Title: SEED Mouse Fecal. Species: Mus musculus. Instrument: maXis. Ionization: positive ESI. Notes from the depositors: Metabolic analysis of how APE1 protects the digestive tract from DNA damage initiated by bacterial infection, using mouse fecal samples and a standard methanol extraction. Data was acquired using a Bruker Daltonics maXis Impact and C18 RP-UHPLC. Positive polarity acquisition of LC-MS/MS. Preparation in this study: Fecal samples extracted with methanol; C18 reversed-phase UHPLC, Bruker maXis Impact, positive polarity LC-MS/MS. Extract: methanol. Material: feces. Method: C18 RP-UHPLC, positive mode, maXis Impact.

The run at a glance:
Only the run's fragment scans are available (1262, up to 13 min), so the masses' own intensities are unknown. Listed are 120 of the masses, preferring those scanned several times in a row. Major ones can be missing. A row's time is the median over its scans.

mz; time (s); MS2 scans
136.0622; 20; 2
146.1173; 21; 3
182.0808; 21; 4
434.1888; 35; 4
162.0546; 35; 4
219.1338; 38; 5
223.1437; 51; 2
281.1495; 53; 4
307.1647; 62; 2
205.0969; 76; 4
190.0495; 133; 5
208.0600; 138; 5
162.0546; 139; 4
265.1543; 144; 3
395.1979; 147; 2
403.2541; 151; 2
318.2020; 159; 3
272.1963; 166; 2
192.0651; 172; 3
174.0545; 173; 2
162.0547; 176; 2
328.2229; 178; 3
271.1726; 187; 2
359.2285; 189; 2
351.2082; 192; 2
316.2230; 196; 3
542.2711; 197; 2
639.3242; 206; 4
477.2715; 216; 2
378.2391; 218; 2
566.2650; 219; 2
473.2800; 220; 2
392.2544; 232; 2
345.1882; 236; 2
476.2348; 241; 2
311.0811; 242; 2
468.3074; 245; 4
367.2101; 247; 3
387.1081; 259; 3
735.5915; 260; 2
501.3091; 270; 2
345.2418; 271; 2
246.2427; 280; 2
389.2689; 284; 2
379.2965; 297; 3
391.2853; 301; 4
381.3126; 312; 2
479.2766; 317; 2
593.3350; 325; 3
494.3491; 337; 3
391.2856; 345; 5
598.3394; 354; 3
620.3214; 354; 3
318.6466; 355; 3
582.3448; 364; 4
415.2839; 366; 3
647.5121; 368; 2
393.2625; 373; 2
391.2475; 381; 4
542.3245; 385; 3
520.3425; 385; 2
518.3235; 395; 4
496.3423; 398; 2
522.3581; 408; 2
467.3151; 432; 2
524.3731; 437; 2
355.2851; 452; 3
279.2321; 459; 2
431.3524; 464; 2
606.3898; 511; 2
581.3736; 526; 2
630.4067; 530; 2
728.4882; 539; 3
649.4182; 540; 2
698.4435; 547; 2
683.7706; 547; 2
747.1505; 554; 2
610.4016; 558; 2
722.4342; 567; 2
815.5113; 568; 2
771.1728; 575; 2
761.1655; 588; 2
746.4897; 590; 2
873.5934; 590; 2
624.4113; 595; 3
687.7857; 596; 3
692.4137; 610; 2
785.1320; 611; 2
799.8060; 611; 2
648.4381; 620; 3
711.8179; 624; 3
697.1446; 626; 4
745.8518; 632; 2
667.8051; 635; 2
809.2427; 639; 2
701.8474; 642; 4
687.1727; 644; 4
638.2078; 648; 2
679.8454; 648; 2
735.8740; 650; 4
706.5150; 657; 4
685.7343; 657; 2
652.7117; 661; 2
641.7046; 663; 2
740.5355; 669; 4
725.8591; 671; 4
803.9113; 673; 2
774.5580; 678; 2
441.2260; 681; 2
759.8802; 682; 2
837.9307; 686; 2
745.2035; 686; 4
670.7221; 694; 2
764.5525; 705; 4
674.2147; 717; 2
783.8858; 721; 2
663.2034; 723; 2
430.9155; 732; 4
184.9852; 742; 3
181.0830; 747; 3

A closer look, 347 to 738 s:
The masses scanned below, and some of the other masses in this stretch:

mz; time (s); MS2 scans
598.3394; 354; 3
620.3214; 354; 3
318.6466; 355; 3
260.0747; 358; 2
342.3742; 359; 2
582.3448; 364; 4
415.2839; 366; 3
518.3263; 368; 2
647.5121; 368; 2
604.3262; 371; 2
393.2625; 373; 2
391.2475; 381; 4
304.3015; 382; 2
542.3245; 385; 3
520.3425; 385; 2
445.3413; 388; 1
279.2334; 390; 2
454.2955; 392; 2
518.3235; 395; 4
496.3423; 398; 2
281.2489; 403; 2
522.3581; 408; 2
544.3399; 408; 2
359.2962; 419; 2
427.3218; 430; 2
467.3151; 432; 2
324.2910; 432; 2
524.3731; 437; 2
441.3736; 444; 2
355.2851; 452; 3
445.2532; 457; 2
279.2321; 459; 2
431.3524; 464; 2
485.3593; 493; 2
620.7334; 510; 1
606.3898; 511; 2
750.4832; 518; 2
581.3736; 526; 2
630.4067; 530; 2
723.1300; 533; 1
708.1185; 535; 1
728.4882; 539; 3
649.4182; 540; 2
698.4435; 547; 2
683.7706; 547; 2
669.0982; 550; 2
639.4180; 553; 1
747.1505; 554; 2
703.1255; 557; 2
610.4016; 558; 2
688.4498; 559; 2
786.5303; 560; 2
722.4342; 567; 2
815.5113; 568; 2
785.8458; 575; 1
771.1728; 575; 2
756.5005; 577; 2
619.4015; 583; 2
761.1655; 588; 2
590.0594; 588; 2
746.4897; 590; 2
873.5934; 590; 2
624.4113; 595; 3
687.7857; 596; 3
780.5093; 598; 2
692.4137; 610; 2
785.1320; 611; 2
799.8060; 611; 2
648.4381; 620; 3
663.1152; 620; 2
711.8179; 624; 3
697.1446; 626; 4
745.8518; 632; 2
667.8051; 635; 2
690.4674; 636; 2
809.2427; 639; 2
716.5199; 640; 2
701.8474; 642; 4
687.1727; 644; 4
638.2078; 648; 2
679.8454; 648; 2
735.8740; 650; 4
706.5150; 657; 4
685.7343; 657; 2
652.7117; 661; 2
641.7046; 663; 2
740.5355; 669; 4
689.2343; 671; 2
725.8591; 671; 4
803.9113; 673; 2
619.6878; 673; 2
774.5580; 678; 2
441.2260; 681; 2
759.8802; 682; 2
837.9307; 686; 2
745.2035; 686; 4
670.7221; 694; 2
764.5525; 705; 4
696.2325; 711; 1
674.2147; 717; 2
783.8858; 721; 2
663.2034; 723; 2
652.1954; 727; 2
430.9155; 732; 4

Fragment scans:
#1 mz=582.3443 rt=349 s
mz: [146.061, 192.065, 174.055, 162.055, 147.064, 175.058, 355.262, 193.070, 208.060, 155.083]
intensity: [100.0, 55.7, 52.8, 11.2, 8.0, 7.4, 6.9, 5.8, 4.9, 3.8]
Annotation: Ranked ion formulas (unconfirmed): C31H52NO7S+, score 0.11.

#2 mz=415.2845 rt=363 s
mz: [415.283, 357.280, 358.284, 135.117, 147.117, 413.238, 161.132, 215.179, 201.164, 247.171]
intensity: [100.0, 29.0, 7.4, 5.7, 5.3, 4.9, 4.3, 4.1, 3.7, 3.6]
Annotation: ChenoDeoxyCholic acid, CC(CCC(=O)O)C1CCC2C3C(O)CC4CC(O)CCC4(C)C3CCC12C or a close isomer (C24H40O4, [M+Na]+). (p = 0.95).
Peak assignments:
- 135.117 C10H15+
- 147.117 C11H15+
- 161.132 C12H17+
- 201.164 C15H21+
- 247.171 C16H23O2+
- 415.283 C24H40NaO4+ precursor

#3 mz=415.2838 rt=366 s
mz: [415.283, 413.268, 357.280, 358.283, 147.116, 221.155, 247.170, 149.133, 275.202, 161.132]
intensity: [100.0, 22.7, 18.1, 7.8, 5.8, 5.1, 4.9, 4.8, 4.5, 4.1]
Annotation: Composition C24H40NaO4+; not identified further. (p = 1.00). Class: Steroids and steroid derivatives.
Peak assignments:
- 147.116 C11H15+
- 149.133 C11H17+
- 161.132 C12H17+
- 221.155 C14H21O2+
- 247.170 C16H23O2+
- 275.202 C18H27O2+
- 415.283 C24H40NaO4+ precursor

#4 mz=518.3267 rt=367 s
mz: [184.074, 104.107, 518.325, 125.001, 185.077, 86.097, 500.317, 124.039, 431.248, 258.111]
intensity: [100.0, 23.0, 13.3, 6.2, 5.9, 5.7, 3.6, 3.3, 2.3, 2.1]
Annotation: Fragments are those of a lysophosphatidylcholine. Mass fits LPC 18:3, C26H48NO7P, as [M+H]+.
Peak assignments:
- 86.097 C5H12N+
- 104.107 C5H14NO+
- 125.001 C2H6O4P+
- 518.325 C26H49NO7P+ precursor

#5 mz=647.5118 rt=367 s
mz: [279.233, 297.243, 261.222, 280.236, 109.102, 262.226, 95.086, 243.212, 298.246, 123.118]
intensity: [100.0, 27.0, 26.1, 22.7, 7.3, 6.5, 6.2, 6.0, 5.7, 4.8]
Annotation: Best ion formula, uncertain: C36H71O9+. (p = 0.57).
Peak assignments:
- 95.086 C7H11+
- 109.102 C8H13+
- 123.118 C9H15+
- 243.212 C18H27+
- 261.222 C18H29O+
- 279.233 C18H31O2+
- 297.243 C18H33O3+

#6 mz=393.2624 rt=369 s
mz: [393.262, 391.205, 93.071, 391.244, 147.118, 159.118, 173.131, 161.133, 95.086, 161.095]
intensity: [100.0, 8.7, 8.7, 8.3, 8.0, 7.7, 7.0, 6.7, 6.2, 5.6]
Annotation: Best ion formula, uncertain: C23H37O5+. (p = 0.63).
Chance of each structure for C23H36O5 [M+H]+:
- CC(=O)OC1CCC2(C)C3CCC4(C)C(OC(C)=O)CCC4C3C(C)C2(O)C1 0.40
- CC(=O)OC1CC(O)C2(C)C(CCC3C4CCC(OC(C)=O)C4(C)CCC32)C1 0.04
- other 0.56
Peak assignments:
- 93.071 C7H9+
- 95.086 C7H11+
- 147.118 C11H15+
- 159.118 C12H15+
- 161.095 C11H13O+
- 161.133 C12H17+
- 393.262 C23H37O5+ precursor

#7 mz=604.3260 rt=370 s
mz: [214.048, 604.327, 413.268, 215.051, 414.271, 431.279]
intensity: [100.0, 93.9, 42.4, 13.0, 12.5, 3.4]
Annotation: Best ion formula, uncertain: C34H47NNaO7+. (p = 0.64).
Chance of each structure for C34H47NO7 [M+Na]+:
- CC(CCC(=O)O)C1CCC2C3C(O)CC4CC(OC(=O)CC5C(=O)Nc6ccccc65)CCC4(C)C3CC(O)C12C (in silico) 0.23
- other 0.77

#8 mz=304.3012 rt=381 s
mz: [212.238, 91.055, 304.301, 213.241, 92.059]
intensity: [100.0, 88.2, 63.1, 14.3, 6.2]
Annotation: Benzododecinium, CCCCCCCCCCCC[N+](C)(C)Cc1ccccc1 or a close isomer (C21H38N, [M]+). (p = 0.97).
Peak assignments:
- 91.055 C7H7+
- 212.238 C14H30N+ loss of C7H8
- 304.301 C21H38N+ precursor

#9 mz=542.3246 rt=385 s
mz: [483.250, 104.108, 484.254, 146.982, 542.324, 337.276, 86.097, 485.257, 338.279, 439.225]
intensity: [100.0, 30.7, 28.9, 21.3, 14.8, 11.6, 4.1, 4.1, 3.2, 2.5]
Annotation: C26H50NNaO7P+; most likely C26H50NO7P as [M+Na]+. No structure assigned. (p = 0.99).
Peak assignments:
- 86.097 C5H12N+
- 104.108 C5H14NO+
- 146.982 C2H5NaO4P+
- 337.276 C21H37O3+
- 483.250 C23H41NaO7P+ loss of C3H9N
- 542.324 C26H50NNaO7P+ precursor

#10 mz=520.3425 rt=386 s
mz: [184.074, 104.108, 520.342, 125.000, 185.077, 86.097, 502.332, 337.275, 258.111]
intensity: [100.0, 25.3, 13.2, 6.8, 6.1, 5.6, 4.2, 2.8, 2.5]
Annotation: Comes out with scan 9, and together they fit one molecule, C26H50NO7P, as [M+Na]+ there and [M+H]+ here. lysophosphatidylcholine; LPC 18:2; C26H50NO7P; [M+H]+.
Peak assignments:
- 86.097 C5H12N+
- 104.108 C5H14NO+
- 125.000 C2H6O4P+
- 502.332 C26H49NO6P+ loss of H2O
- 520.342 C26H51NO7P+ precursor

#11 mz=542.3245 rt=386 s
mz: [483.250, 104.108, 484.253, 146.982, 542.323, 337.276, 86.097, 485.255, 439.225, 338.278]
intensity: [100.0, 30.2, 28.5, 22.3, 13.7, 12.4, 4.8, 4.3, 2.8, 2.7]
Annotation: Appears at about the same time as scan 10, and the two masses fit one molecule, C26H50NO7P, as [M+H]+ there and [M+Na]+ here. So this ion is probably C26H50NNaO7P+.
Peak assignments:
- 86.097 C5H12N+
- 104.108 C5H14NO+
- 146.982 C2H5NaO4P+
- 483.250 C23H41NaO7P+ loss of C3H9N
- 542.323 C26H50NNaO7P+ precursor

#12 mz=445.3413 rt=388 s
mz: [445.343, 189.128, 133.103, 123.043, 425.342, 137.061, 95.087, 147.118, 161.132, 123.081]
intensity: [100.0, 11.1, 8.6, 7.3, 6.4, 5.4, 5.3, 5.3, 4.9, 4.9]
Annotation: Fragments with one fitting formula: 95.087 C7H11+.

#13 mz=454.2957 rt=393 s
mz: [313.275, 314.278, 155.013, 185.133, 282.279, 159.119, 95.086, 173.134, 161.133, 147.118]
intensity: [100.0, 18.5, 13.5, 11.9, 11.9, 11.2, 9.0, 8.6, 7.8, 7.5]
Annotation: [M+H]+ of LPE 16:0, C21H44NO7P (rule-based lipid annotation). Branching and the place of the chain on the backbone are not determined.
Peak assignments:
- 95.086 C7H11+
- 147.118 C11H15+
- 161.133 C12H17+
- 173.134 C13H17+
- 185.133 C14H17+
- 282.279 C18H36NO+
- 313.275 C19H37O3+

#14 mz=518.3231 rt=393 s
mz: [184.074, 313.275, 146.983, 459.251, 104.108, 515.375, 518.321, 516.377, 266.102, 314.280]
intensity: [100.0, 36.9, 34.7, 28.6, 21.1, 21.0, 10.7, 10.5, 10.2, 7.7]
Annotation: Composition C24H50NNaO7P+; not identified further. (p = 1.00).
Peak assignments:
- 104.108 C5H14NO+
- 313.275 C19H37O3+
- 459.251 C21H41NaO7P+ loss of C3H9N
- 518.321 C24H50NNaO7P+ precursor

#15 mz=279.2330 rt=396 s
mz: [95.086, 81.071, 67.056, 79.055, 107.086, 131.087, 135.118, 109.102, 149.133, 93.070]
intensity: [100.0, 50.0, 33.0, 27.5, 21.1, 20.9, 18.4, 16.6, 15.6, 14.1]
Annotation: Composition C18H31O2+; not identified further. (p = 1.00).
Peak assignments:
- 67.056 C5H7+
- 79.055 C6H7+
- 81.071 C6H9+
- 93.070 C7H9+
- 95.086 C7H11+
- 107.086 C8H11+
- 109.102 C8H13+
- 131.087 C10H11+
- 135.118 C10H15+
- 149.133 C11H17+

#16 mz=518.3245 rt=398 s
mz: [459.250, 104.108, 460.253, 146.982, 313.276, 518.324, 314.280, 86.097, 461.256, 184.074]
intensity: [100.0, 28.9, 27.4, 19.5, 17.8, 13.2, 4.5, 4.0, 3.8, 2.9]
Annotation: Tentative: LPC 16:0 (C24H50NO7P, [M+Na]+).
Peak assignments:
- 86.097 C5H12N+
- 104.108 C5H14NO+
- 146.982 C2H5NaO4P+
- 313.276 C19H37O3+
- 459.250 C21H41NaO7P+ loss of C3H9N
- 518.324 C24H50NNaO7P+ precursor

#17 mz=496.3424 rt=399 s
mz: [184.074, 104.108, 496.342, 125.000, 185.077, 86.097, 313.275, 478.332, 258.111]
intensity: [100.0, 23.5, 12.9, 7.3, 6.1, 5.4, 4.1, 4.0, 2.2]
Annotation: Comes out with scan 16, and together they fit one molecule, C24H50NO7P, as [M+Na]+ there and [M+H]+ here. lysophosphatidylcholine; LPC 16:0; C24H50NO7P; [M+H]+.
Peak assignments:
- 86.097 C5H12N+
- 104.108 C5H14NO+
- 125.000 C2H6O4P+
- 313.275 C19H37O3+
- 496.342 C24H51NO7P+ precursor

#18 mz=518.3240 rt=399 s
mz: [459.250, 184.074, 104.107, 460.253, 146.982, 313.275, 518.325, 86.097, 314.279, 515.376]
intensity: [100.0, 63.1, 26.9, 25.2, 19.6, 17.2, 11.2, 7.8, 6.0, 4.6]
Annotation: Elutes with scan 17, and the two masses fit one molecule, C24H50NO7P, as [M+H]+ there and [M+Na]+ here. Tentative: LPC 16:0 (C24H50NO7P, [M+Na]+).
Peak assignments:
- 86.097 C5H12N+
- 104.107 C5H14NO+
- 146.982 C2H5NaO4P+
- 313.275 C19H37O3+
- 459.250 C21H41NaO7P+ loss of C3H9N
- 518.325 C24H50NNaO7P+ precursor

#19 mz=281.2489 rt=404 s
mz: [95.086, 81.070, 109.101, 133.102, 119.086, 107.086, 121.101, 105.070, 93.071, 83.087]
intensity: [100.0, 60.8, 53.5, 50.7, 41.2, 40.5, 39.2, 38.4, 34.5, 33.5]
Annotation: Composition C18H33O2+; not identified further. (p = 1.00).
Peak assignments:
- 81.070 C6H9+
- 83.087 C6H11+
- 93.071 C7H9+
- 95.086 C7H11+
- 105.070 C8H9+
- 107.086 C8H11+
- 109.101 C8H13+
- 119.086 C9H11+
- 121.101 C9H13+
- 133.102 C10H13+

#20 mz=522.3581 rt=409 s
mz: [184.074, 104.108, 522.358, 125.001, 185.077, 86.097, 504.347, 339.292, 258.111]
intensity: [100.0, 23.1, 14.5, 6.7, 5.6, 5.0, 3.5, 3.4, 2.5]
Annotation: lysophosphatidylcholine; LPC 18:1; C26H52NO7P; [M+H]+.
Peak assignments:
- 86.097 C5H12N+
- 104.108 C5H14NO+
- 125.001 C2H6O4P+
- 522.358 C26H53NO7P+ precursor

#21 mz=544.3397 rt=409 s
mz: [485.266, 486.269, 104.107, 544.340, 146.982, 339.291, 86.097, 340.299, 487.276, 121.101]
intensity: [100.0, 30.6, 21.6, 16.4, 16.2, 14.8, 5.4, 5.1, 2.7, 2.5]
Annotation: Elutes with scan 20, and the two masses fit one molecule, C26H52NO7P, as [M+H]+ there and [M+Na]+ here. So this ion is probably C26H52NNaO7P+.
Peak assignments:
- 86.097 C5H12N+
- 104.107 C5H14NO+
- 146.982 C2H5NaO4P+
- 339.291 C21H39O3+
- 485.266 C23H43NaO7P+ loss of C3H9N
- 544.340 C26H52NNaO7P+ precursor

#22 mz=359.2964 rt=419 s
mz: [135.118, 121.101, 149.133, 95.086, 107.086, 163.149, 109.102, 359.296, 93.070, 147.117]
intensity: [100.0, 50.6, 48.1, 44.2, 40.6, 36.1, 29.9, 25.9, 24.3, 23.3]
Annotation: Composition C24H39O2+; not identified further. (p = 1.00). Class: Steroids and steroid derivatives.
Peak assignments:
- 93.070 C7H9+
- 95.086 C7H11+
- 107.086 C8H11+
- 109.102 C8H13+
- 121.101 C9H13+
- 135.118 C10H15+
- 147.117 C11H15+
- 149.133 C11H17+
- 163.149 C12H19+
- 359.296 C24H39O2+ precursor

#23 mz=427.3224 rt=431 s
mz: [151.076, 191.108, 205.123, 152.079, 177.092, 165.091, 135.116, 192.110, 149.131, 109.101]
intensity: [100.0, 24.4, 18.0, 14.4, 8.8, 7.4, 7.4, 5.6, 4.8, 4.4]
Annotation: Level 3: related to the [M+H]+ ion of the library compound, CC(C)=CCCC(C)=CCCC(C)=CCC=C(C)CCc1cc(O)cc(O)c1O, with +C2H4 (+28.0313 Da). Ion C28H43O3+, neutral C28H42O3. The formula is firmer than the structure.
Peak assignments:
- 109.101 C8H13+
- 135.116 C10H15+
- 149.131 C11H17+
- 151.076 C9H11O2+
- 165.091 C10H13O2+
- 177.092 C11H13O2+
- 191.108 C12H15O2+
- 205.123 C13H17O2+

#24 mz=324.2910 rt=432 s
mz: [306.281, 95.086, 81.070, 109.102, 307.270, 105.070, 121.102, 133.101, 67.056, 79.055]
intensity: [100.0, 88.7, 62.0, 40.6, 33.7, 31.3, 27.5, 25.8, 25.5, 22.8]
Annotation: Best ion formula, uncertain: C20H38NO2+. (p = 0.80).
Peak assignments:
- 67.056 C5H7+
- 79.055 C6H7+
- 81.070 C6H9+
- 95.086 C7H11+
- 105.070 C8H9+
- 109.102 C8H13+
- 121.102 C9H13+
- 133.101 C10H13+
- 306.281 C20H36NO+ loss of H2O

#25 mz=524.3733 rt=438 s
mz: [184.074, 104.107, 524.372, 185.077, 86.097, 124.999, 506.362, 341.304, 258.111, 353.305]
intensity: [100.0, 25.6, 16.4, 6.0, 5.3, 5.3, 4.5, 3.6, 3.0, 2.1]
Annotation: Lipid: LPC 18:0 (C26H54NO7P, [M+H]+).
Peak assignments:
- 86.097 C5H12N+
- 104.107 C5H14NO+
- 124.999 C2H6O4P+
- 184.074 C5H15NO4P+
- 506.362 C26H53NO6P+ loss of H2O
- 524.372 C26H55NO7P+ precursor

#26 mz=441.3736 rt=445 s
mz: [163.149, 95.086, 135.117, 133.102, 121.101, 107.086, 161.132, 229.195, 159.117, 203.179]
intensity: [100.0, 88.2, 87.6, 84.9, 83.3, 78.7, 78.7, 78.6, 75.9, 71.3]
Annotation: Composition C30H49O2+; not identified further. (p = 1.00).
Peak assignments:
- 95.086 C7H11+
- 107.086 C8H11+
- 121.101 C9H13+
- 133.102 C10H13+
- 135.117 C10H15+
- 159.117 C12H15+
- 161.132 C12H17+
- 163.149 C12H19+
- 203.179 C15H23+
- 229.195 C17H25+

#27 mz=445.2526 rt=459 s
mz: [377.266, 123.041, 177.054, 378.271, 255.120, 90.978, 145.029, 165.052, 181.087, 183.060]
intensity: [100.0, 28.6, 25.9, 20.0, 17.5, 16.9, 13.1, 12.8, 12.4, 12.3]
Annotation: No annotation.

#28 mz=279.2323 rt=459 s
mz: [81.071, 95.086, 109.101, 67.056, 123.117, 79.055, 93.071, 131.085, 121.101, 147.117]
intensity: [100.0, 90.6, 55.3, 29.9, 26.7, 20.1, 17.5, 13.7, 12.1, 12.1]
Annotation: Composition C18H31O2+; not identified further. (p = 1.00).
Peak assignments:
- 67.056 C5H7+
- 79.055 C6H7+
- 81.071 C6H9+
- 93.071 C7H9+
- 95.086 C7H11+
- 109.101 C8H13+
- 121.101 C9H13+
- 123.117 C9H15+
- 131.085 C10H11+
- 147.117 C11H15+

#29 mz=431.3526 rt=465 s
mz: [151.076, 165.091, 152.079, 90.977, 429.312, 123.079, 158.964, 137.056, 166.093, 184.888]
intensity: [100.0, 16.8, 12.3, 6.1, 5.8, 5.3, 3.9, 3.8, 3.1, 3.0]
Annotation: Best ion formula, uncertain: C28H47O3+. This scan alone may not settle the call. (p = 0.71).
Peak assignments:
- 123.079 C8H11O+
- 151.076 C9H11O2+
- 165.091 C10H13O2+

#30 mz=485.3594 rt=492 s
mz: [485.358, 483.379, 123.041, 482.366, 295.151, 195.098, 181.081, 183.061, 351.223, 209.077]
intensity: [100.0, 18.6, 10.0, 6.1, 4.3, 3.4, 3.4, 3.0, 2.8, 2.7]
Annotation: Composition C29H50NaO4+; not identified further. This ion alone may not settle the call.

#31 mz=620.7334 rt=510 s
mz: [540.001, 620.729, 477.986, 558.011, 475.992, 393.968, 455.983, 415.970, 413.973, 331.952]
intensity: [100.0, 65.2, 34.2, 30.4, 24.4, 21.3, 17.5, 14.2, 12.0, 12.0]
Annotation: Reads as inorganic or metal-containing ion. (p = 0.80)

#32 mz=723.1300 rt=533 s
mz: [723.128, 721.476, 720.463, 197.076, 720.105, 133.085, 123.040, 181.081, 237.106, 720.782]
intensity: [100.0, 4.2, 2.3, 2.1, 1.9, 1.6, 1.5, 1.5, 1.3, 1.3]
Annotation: Unassigned.

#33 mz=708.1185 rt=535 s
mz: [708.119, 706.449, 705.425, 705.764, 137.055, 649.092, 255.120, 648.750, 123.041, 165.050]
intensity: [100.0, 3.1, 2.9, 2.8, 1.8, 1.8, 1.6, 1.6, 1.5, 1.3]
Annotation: Not annotated.

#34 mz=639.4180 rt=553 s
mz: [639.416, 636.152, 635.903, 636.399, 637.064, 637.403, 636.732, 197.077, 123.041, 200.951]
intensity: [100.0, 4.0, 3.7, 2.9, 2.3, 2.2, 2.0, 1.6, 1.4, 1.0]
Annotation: Unassigned.

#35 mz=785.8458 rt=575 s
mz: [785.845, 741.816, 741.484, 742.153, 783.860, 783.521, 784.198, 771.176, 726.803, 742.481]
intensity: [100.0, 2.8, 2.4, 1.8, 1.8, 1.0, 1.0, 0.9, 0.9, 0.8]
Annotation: Unknown.

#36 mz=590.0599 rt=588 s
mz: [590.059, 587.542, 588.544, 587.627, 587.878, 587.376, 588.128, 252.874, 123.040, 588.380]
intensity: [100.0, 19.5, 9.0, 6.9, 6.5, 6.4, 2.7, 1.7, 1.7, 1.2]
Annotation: Reads as inorganic or metal-containing ion. (p = 0.80)

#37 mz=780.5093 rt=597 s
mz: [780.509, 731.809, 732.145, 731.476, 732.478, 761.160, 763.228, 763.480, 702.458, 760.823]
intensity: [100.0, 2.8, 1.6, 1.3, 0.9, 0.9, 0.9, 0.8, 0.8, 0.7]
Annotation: Losses from the precursor: NH3 to 763.480, C6H6 to 702.458.

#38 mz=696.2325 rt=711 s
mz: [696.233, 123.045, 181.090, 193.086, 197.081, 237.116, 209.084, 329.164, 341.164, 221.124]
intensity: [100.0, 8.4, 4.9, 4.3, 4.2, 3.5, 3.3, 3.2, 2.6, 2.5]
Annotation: Ranked ion formulas (unconfirmed): C28H42NO19+, score 0.21.

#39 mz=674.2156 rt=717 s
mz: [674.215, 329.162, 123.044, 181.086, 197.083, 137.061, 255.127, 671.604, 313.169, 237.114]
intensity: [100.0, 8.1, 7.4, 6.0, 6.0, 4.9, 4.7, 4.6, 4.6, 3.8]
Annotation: Ranked ion formulas (unconfirmed): C25H40NO20+, score 0.23.

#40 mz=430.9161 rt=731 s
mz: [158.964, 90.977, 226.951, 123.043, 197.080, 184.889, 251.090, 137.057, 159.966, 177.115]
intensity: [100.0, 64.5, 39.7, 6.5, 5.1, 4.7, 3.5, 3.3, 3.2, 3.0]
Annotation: Reads as salt cluster ion. (p = 0.84)

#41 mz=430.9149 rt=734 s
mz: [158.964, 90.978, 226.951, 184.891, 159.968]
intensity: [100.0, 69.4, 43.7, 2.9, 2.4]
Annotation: Reads as salt cluster ion. (p = 0.80)

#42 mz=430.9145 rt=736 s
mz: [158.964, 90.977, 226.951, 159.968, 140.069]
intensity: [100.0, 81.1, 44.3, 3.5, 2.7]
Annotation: Reads as salt cluster ion. (p = 0.80)

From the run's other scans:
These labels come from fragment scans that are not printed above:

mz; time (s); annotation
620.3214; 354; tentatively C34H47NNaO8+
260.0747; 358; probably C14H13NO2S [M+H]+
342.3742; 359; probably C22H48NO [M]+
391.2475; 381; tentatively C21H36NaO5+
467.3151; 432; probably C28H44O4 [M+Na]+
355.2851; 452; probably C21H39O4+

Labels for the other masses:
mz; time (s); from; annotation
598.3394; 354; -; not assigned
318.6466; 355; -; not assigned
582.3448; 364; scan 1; not assigned
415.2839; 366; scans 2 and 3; ChenoDeoxyCholic acid or an isomer, C24H40O4 [M+Na]+
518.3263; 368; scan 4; LPC 18:3, C26H48NO7P [M+H]+
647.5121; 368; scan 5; tentatively C36H71O9+
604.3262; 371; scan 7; tentatively C34H47NNaO7+
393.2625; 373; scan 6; tentatively C23H37O5+
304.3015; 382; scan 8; Benzododecinium or an isomer, C21H38N [M]+, usually a lab contaminant
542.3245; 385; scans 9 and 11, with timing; probably [M+Na]+ of the molecule that gives 520.3425 (LPC 18:2)
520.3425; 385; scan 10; LPC 18:2, C26H50NO7P [M+H]+
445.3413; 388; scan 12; not assigned
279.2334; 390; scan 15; C18H31O2+
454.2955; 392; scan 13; LPE 16:0, C21H44NO7P [M+H]+
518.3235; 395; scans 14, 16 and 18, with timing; probably [M+Na]+ of the molecule that gives 496.3423 (LPC 16:0)
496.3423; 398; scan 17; LPC 16:0, C24H50NO7P [M+H]+
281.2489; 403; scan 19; C18H33O2+
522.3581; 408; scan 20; LPC 18:1, C26H52NO7P [M+H]+
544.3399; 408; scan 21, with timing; probably [M+Na]+ of the molecule that gives 522.3581 (LPC 18:1)
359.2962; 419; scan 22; C24H39O2+
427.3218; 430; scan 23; probably C28H42O3 [M+H]+
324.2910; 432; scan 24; tentatively C20H38NO2+
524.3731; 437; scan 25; LPC 18:0, C26H54NO7P [M+H]+
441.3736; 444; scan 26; C30H49O2+
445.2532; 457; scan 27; not assigned
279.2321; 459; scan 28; C18H31O2+
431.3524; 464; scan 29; tentatively C28H47O3+
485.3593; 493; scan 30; probably C29H50NaO4+
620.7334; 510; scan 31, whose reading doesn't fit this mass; not assigned
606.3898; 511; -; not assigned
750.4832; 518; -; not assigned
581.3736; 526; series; likely an ethoxylated polymer, one of a series 44.026 Da apart in neutral mass
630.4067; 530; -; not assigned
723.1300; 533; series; likely an ethoxylated polymer, one of a series 44.026 Da apart in neutral mass
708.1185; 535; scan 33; not assigned
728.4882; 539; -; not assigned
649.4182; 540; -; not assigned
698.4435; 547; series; likely an ethoxylated polymer, one of a series 44.026 Da apart in neutral mass
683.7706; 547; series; likely an ethoxylated polymer, one of a series 44.026 Da apart in neutral mass
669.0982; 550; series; likely an ethoxylated polymer, one of a series 44.026 Da apart in neutral mass
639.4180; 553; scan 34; not assigned
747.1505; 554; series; likely an ethoxylated polymer, one of a series 44.026 Da apart in neutral mass
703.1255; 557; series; likely an ethoxylated polymer, one of a series 44.026 Da apart in neutral mass
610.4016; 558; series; likely an ethoxylated polymer, one of a series 44.026 Da apart in neutral mass
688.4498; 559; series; likely an ethoxylated polymer, one of a series 44.026 Da apart in neutral mass
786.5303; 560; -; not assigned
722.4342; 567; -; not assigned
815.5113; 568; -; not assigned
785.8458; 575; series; likely an ethoxylated polymer, one of a series 44.026 Da apart in neutral mass
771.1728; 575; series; likely an ethoxylated polymer, one of a series 44.026 Da apart in neutral mass
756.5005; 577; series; likely an ethoxylated polymer, one of a series 44.026 Da apart in neutral mass
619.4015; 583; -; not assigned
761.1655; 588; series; likely an ethoxylated polymer, one of a series 44.026 Da apart in neutral mass
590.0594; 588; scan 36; probably an inorganic or metal-containing ion
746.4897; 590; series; likely an ethoxylated polymer, one of a series 44.026 Da apart in neutral mass
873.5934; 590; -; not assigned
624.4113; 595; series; likely an ethoxylated polymer, one of a series 44.026 Da apart in neutral mass
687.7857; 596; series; likely an ethoxylated polymer, one of a series 44.026 Da apart in neutral mass
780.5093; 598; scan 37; not assigned
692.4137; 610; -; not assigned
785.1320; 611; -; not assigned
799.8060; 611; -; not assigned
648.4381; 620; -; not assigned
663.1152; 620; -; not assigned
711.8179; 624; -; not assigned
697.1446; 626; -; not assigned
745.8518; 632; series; likely an ethoxylated polymer, one of a series 44.026 Da apart in neutral mass
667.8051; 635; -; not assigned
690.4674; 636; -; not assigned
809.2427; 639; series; likely an ethoxylated polymer, one of a series 44.026 Da apart in neutral mass
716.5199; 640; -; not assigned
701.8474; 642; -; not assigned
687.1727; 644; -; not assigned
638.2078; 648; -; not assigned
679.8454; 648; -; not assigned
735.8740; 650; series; likely an ethoxylated polymer, one of a series 44.026 Da apart in neutral mass
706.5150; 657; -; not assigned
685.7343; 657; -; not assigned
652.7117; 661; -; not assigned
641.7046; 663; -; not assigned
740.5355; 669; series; likely an ethoxylated polymer, one of a series 44.026 Da apart in neutral mass
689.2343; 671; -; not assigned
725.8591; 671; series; likely an ethoxylated polymer, one of a series 44.026 Da apart in neutral mass
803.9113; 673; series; likely an ethoxylated polymer, one of a series 44.026 Da apart in neutral mass
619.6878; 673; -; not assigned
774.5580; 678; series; likely an ethoxylated polymer, one of a series 44.026 Da apart in neutral mass
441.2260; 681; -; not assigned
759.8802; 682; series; likely an ethoxylated polymer, one of a series 44.026 Da apart in neutral mass
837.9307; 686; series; likely an ethoxylated polymer, one of a series 44.026 Da apart in neutral mass
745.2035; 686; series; likely an ethoxylated polymer, one of a series 44.026 Da apart in neutral mass
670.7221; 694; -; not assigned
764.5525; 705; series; likely an ethoxylated polymer, one of a series 44.026 Da apart in neutral mass
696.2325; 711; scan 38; not assigned
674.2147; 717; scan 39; not assigned
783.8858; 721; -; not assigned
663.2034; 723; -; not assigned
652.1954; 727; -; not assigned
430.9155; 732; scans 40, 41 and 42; probably a salt cluster ion

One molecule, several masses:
- At 385 s, 2 masses probably come from one molecule, LPC 18:2 (C26H50NO7P): 520.3425 [M+H]+ and 542.3245 [M+Na]+.
- At 398 s, 2 masses probably come from one molecule, LPC 16:0 (C24H50NO7P): 496.3423 [M+H]+ and 518.3235 [M+Na]+.
- At 408 s, 2 masses probably come from one molecule, LPC 18:1 (C26H52NO7P): 522.3581 [M+H]+ and 544.3399 [M+Na]+.